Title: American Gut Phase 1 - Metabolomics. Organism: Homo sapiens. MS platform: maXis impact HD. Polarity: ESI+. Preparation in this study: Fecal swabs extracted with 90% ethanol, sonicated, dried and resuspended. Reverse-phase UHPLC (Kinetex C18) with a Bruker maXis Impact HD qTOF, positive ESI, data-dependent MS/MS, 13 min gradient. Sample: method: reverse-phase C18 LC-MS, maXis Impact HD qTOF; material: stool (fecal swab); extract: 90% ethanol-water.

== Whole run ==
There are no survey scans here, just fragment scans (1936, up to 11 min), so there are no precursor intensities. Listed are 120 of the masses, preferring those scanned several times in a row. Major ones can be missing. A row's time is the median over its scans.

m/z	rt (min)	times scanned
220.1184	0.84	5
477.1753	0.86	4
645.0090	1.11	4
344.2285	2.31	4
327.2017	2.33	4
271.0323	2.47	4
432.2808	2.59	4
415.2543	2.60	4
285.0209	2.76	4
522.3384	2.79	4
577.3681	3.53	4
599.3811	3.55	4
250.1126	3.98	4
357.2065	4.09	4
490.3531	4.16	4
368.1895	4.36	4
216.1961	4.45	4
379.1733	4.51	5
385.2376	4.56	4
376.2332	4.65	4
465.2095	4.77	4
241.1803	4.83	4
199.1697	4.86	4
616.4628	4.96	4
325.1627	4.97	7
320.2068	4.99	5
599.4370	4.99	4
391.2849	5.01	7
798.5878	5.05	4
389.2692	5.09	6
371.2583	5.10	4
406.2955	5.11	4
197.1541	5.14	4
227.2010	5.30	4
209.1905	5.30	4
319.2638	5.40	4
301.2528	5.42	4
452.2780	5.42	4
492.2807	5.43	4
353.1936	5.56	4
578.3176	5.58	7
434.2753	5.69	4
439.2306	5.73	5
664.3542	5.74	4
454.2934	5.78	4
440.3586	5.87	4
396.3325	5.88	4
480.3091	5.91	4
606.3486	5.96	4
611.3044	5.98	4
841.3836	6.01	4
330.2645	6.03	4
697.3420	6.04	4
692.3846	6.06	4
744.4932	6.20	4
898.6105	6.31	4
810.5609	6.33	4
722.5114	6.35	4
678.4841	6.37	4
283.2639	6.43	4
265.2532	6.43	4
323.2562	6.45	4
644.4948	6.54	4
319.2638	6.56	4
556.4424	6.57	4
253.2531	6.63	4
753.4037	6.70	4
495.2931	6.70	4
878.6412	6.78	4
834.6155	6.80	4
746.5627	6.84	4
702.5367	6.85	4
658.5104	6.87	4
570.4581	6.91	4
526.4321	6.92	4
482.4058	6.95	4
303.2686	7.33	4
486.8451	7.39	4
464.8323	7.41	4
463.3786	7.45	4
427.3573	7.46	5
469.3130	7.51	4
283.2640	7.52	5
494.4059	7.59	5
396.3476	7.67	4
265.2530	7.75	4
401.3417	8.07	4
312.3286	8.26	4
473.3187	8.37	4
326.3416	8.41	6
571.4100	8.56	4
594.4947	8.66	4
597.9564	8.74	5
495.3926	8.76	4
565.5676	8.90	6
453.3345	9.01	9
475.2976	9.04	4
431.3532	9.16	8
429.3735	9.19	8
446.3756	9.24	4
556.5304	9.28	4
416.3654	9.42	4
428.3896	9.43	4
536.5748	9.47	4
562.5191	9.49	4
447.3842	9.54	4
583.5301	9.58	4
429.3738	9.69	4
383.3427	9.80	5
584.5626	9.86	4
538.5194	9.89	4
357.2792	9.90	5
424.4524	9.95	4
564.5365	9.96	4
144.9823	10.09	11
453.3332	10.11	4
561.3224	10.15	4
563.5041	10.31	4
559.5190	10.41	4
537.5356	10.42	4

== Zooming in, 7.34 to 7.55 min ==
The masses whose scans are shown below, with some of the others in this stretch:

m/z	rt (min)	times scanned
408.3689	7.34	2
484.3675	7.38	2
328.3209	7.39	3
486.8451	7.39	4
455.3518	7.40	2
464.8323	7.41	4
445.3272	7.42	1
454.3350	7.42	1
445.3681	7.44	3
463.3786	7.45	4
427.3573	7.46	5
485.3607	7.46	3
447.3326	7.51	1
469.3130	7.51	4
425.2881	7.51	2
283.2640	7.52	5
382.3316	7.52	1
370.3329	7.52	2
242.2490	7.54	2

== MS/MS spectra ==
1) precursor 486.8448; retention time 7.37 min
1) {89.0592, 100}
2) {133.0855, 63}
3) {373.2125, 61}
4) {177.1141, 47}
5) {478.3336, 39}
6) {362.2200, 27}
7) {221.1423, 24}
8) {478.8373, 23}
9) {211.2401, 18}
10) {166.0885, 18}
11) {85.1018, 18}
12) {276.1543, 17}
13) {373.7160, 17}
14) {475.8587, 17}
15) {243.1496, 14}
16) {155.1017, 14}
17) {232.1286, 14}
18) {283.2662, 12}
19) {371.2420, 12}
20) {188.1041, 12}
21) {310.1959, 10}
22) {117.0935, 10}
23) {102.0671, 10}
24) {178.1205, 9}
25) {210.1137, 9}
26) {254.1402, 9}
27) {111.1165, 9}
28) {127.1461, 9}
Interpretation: Fragments with one fitting formula: 111.1165 C8H15+, 89.0592 C4H9O2+, 85.1018 C6H13+. Often a marker: 89.0592 (polyethylene glycol unit); isomers are possible. No confident formula. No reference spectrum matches.

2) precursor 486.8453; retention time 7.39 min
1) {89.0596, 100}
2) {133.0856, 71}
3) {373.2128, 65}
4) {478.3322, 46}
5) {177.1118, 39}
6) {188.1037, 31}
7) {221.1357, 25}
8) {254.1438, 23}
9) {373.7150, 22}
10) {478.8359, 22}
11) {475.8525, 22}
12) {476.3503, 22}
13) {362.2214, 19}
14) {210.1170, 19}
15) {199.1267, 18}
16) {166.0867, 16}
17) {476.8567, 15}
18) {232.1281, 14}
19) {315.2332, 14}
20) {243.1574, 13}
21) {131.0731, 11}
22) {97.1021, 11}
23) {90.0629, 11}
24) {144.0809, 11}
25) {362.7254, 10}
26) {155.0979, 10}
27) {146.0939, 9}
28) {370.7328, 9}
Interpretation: Fragments with one fitting formula: 166.0867 C9H12NO2+, 144.0809 C10H10N+, 89.0596 C4H9O2+. Often a marker: 89.0596 (polyethylene glycol unit); isomers are possible. No confident formula. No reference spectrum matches.

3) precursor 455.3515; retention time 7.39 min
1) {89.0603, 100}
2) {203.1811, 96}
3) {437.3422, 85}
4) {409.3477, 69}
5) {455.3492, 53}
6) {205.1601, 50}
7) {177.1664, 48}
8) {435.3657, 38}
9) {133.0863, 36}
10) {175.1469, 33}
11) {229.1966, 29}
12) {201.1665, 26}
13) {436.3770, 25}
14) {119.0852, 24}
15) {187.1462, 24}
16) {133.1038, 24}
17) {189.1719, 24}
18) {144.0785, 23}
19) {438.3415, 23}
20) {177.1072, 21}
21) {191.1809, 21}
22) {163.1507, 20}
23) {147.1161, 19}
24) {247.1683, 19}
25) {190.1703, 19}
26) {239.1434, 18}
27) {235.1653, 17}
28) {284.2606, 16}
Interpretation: Precursor loses H2O to 437.3422. Fragments with one fitting formula: 119.0852 C9H11+, 89.0603 C4H9O2+. Often a marker: 89.0603 (polyethylene glycol unit); isomers are possible. No confident formula. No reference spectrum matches.

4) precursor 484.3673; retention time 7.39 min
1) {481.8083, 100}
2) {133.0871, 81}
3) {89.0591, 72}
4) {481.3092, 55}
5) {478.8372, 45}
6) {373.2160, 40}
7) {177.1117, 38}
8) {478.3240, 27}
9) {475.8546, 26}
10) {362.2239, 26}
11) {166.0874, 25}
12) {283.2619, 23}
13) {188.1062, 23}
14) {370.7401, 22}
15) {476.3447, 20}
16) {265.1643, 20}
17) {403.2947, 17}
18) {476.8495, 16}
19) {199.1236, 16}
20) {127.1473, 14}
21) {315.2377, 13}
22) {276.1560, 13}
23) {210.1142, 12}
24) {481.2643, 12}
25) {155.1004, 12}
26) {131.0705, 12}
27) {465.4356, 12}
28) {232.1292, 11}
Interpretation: Fragments with one fitting formula: 131.0705 C6H11O3+. No confident formula. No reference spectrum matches.

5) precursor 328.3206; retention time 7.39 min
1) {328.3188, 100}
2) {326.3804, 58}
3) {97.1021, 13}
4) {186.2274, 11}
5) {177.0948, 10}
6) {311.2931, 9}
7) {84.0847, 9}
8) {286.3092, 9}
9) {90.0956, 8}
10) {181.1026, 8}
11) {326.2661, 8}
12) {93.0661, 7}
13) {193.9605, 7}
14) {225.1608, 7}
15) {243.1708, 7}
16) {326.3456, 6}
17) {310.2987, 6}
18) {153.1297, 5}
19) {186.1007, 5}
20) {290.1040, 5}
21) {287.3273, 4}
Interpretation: Precursor loses NH3 to 311.2931, C2H2O to 286.3092. No confident formula. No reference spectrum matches.

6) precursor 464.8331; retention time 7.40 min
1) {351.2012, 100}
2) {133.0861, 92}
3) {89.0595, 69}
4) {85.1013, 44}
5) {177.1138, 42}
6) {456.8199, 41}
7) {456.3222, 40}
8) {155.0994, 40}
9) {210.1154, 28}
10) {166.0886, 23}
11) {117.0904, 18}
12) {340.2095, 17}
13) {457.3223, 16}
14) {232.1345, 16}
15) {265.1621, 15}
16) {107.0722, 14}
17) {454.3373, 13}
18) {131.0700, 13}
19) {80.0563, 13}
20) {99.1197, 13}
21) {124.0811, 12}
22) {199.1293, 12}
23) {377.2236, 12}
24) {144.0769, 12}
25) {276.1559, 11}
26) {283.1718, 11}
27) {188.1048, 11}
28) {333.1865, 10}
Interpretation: Fragments with one fitting formula: 144.0769 C5H10N3O2+, 89.0595 C4H9O2+, 85.1013 C6H13+. Often a marker: 89.0595 (polyethylene glycol unit); isomers are possible. No confident formula. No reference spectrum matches.

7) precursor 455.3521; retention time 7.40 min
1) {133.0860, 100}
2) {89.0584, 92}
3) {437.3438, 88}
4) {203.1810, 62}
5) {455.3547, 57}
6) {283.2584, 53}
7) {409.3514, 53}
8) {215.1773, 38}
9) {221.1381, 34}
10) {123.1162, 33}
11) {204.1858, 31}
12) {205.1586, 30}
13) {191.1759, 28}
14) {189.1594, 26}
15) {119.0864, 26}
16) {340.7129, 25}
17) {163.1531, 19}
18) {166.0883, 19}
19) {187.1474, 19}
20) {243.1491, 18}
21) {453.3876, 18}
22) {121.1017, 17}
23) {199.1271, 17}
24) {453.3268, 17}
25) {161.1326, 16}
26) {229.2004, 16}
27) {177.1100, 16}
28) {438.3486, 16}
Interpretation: Composition C30H47O3+; not identified further.

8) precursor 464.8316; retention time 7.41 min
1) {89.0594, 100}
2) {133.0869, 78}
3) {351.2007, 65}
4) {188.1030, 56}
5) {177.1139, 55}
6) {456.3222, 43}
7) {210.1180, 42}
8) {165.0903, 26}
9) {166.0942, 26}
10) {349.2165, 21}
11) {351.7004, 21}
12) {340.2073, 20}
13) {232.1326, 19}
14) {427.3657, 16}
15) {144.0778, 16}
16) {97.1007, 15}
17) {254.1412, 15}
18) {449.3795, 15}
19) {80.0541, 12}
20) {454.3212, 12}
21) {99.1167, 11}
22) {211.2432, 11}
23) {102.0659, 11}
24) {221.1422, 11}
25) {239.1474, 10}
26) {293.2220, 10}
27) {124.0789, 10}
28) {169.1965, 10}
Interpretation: Fragments with one fitting formula: 102.0659 C3H8N3O+, 99.1167 C7H15+, 97.1007 C7H13+, 89.0594 C4H9O2+. Often a marker: 89.0594 (polyethylene glycol unit); isomers are possible. No confident formula. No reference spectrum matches.

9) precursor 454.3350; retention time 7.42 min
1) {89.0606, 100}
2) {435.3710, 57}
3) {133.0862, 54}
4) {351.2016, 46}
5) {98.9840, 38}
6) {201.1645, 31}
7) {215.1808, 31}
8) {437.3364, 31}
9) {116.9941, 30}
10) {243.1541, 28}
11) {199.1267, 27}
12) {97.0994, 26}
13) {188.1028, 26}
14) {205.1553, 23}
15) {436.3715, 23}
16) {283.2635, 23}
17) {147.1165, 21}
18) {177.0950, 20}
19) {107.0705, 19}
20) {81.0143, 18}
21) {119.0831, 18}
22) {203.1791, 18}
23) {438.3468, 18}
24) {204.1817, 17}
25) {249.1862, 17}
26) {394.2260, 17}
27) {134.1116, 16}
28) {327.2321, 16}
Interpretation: Fragments with one fitting formula: 147.1165 C11H15+, 107.0705 C4H11O3+. No confident formula. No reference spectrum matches.

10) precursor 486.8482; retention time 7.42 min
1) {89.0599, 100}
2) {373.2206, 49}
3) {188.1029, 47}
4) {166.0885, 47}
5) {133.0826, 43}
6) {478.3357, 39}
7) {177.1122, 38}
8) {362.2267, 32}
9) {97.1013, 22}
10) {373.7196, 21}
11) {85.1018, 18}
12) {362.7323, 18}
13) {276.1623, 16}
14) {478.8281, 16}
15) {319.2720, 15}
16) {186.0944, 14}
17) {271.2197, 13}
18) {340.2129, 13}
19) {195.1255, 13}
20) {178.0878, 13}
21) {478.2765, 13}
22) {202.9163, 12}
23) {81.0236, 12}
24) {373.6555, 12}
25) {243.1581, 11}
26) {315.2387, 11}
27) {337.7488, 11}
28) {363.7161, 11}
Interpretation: Fragments with one fitting formula: 97.1013 C7H13+, 89.0599 C4H9O2+, 85.1018 C6H13+. Often a marker: 89.0599 (polyethylene glycol unit); isomers are possible. No confident formula. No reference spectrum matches.

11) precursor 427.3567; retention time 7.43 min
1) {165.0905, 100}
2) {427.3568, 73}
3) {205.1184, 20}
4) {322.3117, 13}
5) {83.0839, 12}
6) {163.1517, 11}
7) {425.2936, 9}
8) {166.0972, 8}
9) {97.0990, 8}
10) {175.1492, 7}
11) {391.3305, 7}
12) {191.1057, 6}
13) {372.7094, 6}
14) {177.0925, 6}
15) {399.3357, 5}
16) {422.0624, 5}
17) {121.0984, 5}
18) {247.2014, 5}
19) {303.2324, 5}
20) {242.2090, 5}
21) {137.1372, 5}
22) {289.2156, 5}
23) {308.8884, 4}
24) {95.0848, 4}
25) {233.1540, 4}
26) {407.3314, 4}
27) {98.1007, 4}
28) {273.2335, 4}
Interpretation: Likely formula C29H46O2 ([M+H]+, ion C29H47O2+). Likely class: Prenol lipids.
Peaks:
- 95.0848: C7H11+
- 165.0905: C10H13O2+
- 175.1492: C13H19+
- 233.1540: C15H21O2+ (loss of C14H26)
- 289.2156: C19H29O2+ (loss of C10H18)
- 303.2324: C20H31O2+ (loss of C9H16)
- 427.3568: precursor
Possible structures for C29H46O2 [M+H]+ (probability):
- CC(C)=CCCC(C)=CCCC(C)CCCC1(C)CCc2c(C)c(O)c(C)c(C)c2O1 0.24
- C=CC(C(C)CCC=C(C)CCCC(C)C)C1(C)CCc2c(C)c(O)c(C)c(C)c2O1 0.08
- Cc1c(C)c2c(c(C)c1O)CCC(C)(CCCC(C)CC=CC(C)C=CCC(C)C)O2 0.08
- something else 0.60

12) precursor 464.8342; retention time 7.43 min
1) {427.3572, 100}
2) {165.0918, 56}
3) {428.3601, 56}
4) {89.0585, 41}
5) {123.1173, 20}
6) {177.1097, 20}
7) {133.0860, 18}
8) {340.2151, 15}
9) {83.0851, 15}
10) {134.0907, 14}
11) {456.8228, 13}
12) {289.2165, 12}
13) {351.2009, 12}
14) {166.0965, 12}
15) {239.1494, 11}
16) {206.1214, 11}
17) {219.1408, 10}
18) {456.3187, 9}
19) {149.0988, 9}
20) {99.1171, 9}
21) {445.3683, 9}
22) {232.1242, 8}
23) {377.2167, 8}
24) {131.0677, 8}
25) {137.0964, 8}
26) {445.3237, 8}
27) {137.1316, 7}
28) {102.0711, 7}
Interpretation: Fragments with one fitting formula: 165.0918 C10H13O2+, 137.0964 C9H13O+, 123.1173 C9H15+, 99.1171 C7H15+, 83.0851 C6H11+. No confident formula. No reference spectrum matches.

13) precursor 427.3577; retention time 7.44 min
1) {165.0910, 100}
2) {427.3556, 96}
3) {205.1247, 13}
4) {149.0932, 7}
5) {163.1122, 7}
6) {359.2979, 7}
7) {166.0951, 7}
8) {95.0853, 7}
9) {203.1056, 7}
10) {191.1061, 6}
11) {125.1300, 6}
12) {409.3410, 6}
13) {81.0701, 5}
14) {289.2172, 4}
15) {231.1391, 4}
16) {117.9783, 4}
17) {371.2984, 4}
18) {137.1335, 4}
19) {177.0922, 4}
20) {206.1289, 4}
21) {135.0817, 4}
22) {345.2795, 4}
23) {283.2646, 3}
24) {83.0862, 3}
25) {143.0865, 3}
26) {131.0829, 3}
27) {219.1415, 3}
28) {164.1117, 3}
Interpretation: Likely formula C29H46O2 ([M+H]+, ion C29H47O2+). A better scan would help confirm this.
Peaks:
- 81.0701: C6H9+
- 95.0853: C7H11+
- 163.1122: C11H15O+
- 165.0910: C10H13O2+
- 191.1061: C12H15O2+
- 231.1391: C15H19O2+ (loss of C14H28)
- 289.2172: C19H29O2+ (loss of C10H18)
- 427.3556: precursor
Possible structures for C29H46O2 [M+H]+ (probability):
- CC(C)=CCCC(C)=CCCC(C)CCCC1(C)CCc2c(C)c(O)c(C)c(C)c2O1 0.28
- C=CC(C(C)CCC=C(C)CCCC(C)C)C1(C)CCc2c(C)c(O)c(C)c(C)c2O1 0.10
- Cc1c(C)c2c(c(C)c1O)CCC(C)(CCCC(C)CC=CC(C)C=CCC(C)C)O2 0.10
- something else 0.52

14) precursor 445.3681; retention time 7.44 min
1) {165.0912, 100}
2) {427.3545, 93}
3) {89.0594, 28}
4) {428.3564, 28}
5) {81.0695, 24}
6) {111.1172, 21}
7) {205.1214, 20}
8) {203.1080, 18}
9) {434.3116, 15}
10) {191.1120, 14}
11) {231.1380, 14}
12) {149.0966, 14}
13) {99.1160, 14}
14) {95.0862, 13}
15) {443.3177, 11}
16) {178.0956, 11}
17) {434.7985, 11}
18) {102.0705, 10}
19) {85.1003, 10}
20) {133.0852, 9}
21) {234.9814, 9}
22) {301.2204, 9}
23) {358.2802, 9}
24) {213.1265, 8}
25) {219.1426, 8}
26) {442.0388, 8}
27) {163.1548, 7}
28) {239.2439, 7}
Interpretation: Composition C29H49O3+; not identified further.

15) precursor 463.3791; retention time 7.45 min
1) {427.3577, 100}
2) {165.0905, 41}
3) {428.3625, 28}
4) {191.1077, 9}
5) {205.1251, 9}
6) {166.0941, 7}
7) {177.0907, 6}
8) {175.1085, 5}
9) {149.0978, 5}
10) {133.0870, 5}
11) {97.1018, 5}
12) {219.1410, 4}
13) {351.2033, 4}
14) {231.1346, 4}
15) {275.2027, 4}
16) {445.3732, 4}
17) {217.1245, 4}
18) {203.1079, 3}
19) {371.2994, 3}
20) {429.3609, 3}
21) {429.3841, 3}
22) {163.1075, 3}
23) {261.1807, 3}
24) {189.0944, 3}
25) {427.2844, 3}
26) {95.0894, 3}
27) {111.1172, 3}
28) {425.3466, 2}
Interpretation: Composition C29H51O4+; not identified further. A better scan would help confirm this.
Peaks:
- 97.1018: C7H13+
- 165.0905: C10H13O2+
- 177.0907: C11H13O2+
- 191.1077: C12H15O2+
- 427.3577: C29H47O2+ (loss of 2 H2O)
Possible structures for C29H50O4 [M+H]+ (probability):
- CC(C)C(C)C(C)CC(C)(O)C1=CCC2C3CC(O)C4(O)CC(O)CCC4(C)C3CCC12C 0.05
- CC1=C(C)C(=O)C(CCC(C)(O)CCCC(C)CCCC(C)CCCC(C)CO)=C(C)C1=O 0.05
- something else 0.90

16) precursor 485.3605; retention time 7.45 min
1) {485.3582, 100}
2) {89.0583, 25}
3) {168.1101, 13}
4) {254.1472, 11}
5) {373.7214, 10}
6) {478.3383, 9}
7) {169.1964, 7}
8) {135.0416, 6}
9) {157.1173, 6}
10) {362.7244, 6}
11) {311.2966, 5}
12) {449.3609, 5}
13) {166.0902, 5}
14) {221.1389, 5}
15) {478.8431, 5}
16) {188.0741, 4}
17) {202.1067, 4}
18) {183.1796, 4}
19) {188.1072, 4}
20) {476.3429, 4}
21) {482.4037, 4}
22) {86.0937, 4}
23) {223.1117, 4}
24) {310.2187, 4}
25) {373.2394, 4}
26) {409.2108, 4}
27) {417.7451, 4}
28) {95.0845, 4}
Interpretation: Composition C29H50NaO4+; not identified further. This ion alone may not settle the call.

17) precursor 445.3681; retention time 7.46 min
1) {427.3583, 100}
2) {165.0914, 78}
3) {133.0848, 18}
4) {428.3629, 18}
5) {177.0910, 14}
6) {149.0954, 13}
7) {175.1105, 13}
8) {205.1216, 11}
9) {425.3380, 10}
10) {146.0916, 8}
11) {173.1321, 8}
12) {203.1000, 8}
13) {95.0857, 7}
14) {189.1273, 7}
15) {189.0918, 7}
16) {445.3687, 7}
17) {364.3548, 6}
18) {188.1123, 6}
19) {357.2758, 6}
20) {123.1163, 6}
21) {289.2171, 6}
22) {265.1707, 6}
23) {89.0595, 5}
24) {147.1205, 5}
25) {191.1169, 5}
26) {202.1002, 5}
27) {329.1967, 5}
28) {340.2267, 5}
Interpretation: Likely formula C29H48O3 ([M+H]+, ion C29H49O3+). Likely class: Prenol lipids.
Peaks:
- 95.0857: C7H11+
- 123.1163: C9H15+
- 149.0954: C10H13O+
- 165.0914: C10H13O2+
- 173.1321: C13H17+
- 177.0910: C11H13O2+
- 189.0918: C12H13O2+
- 189.1273: C13H17O+
- 289.2171: C19H29O2+ (loss of C10H20O)
- 427.3583: C29H47O2+ (loss of H2O)
- 445.3687: precursor

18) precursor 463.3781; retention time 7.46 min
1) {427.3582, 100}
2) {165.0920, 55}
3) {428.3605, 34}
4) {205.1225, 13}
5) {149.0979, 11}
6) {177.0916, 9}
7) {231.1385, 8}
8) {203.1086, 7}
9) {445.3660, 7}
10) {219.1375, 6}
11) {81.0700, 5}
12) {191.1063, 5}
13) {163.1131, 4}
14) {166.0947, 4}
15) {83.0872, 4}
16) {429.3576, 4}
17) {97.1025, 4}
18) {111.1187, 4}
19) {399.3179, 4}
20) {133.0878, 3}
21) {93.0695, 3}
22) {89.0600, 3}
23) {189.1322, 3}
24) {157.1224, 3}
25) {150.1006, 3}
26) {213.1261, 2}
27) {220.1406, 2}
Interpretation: [M+H]+ of C29H50O4; a weak lead is Cc1c(C)c2c(c(C)c1O)CCC(C)(CCCC(C)CCCC(C)(O)CCCC(C)(C)O)O2 or something close to it.
Peaks:
- 81.0700: C6H9+
- 165.0920: C10H13O2+
- 177.0916: C11H13O2+
- 191.1063: C12H15O2+
- 205.1225: C13H17O2+
- 219.1375: C14H19O2+
- 231.1385: C15H19O2+
- 427.3582: C29H47O2+ (loss of 2 H2O)
Possible structures for C29H50O4 [M+H]+ (probability):
- Cc1c(C)c2c(c(C)c1O)CCC(C)(CCCC(C)CCCC(C)(O)CCCC(C)(C)O)O2 0.37
- CC1=C(C)C(=O)C(CCC(C)(O)CCCC(C)CCCC(C)CCCC(C)(C)O)=C(C)C1=O 0.10
- Cc1c(C)c2c(c(C)c1O)CCC(C)(CCCC(C)CC(O)CC(C)CCCC(C)(C)O)O2 0.09
- Cc1c(C)c2c(c(C)c1O)CC(O)C(C)(CCCC(C)CCCC(C)CCCC(C)CO)O2 (in silico) 0.04
- something else 0.40

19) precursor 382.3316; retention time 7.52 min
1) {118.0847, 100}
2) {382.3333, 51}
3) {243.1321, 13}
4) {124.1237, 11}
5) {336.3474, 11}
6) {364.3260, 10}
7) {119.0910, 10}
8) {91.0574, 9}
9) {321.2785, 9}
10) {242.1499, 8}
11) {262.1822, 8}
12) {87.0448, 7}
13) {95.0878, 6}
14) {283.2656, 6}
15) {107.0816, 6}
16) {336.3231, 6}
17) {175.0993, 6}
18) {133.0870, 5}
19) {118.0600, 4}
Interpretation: Composition C23H44NO3+; not identified further. Some main peaks are unassigned, so the spectrum may be mixed.

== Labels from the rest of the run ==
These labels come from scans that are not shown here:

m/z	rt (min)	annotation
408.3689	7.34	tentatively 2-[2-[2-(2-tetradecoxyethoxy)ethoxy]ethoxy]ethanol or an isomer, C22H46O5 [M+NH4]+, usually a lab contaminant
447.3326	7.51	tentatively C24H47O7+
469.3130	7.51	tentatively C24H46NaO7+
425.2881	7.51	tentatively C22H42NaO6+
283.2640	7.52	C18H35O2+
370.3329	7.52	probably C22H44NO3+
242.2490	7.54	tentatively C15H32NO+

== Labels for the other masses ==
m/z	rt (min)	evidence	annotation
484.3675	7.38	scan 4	unassigned
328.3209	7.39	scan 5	unassigned
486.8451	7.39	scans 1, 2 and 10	unassigned
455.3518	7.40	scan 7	probably C30H47O3+
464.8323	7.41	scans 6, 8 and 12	unassigned
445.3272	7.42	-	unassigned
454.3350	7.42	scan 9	unassigned
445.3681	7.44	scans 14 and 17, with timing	probably [M+H-H2O]+ of the molecule that gives 463.3786 (C29H50O4)
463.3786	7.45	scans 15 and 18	tentatively Cc1c(C)c2c(c(C)c1O)CCC(C)(CCCC(C)CCCC(C)(O)CCCC(C)(C)O)O2 or an isomer, C29H50O4 [M+H]+
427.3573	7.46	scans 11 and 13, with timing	probably [M+H-2H2O]+ of the molecule that gives 463.3786 (C29H50O4)
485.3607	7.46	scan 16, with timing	probably [M+Na]+ of the molecule that gives 463.3786 (C29H50O4)
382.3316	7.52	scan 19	probably C23H44NO3+ (the spectrum may be mixed)

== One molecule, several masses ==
- At 7.45 min, 4 masses probably come from one molecule, tentatively Cc1c(C)c2c(c(C)c1O)CCC(C)(CCCC(C)CCCC(C)(O)CCCC(C)(C)O)O2 or an isomer (C29H50O4): 463.3786 [M+H]+, 485.3607 [M+Na]+, 445.3681 [M+H-H2O]+ and 427.3573 [M+H-2H2O]+.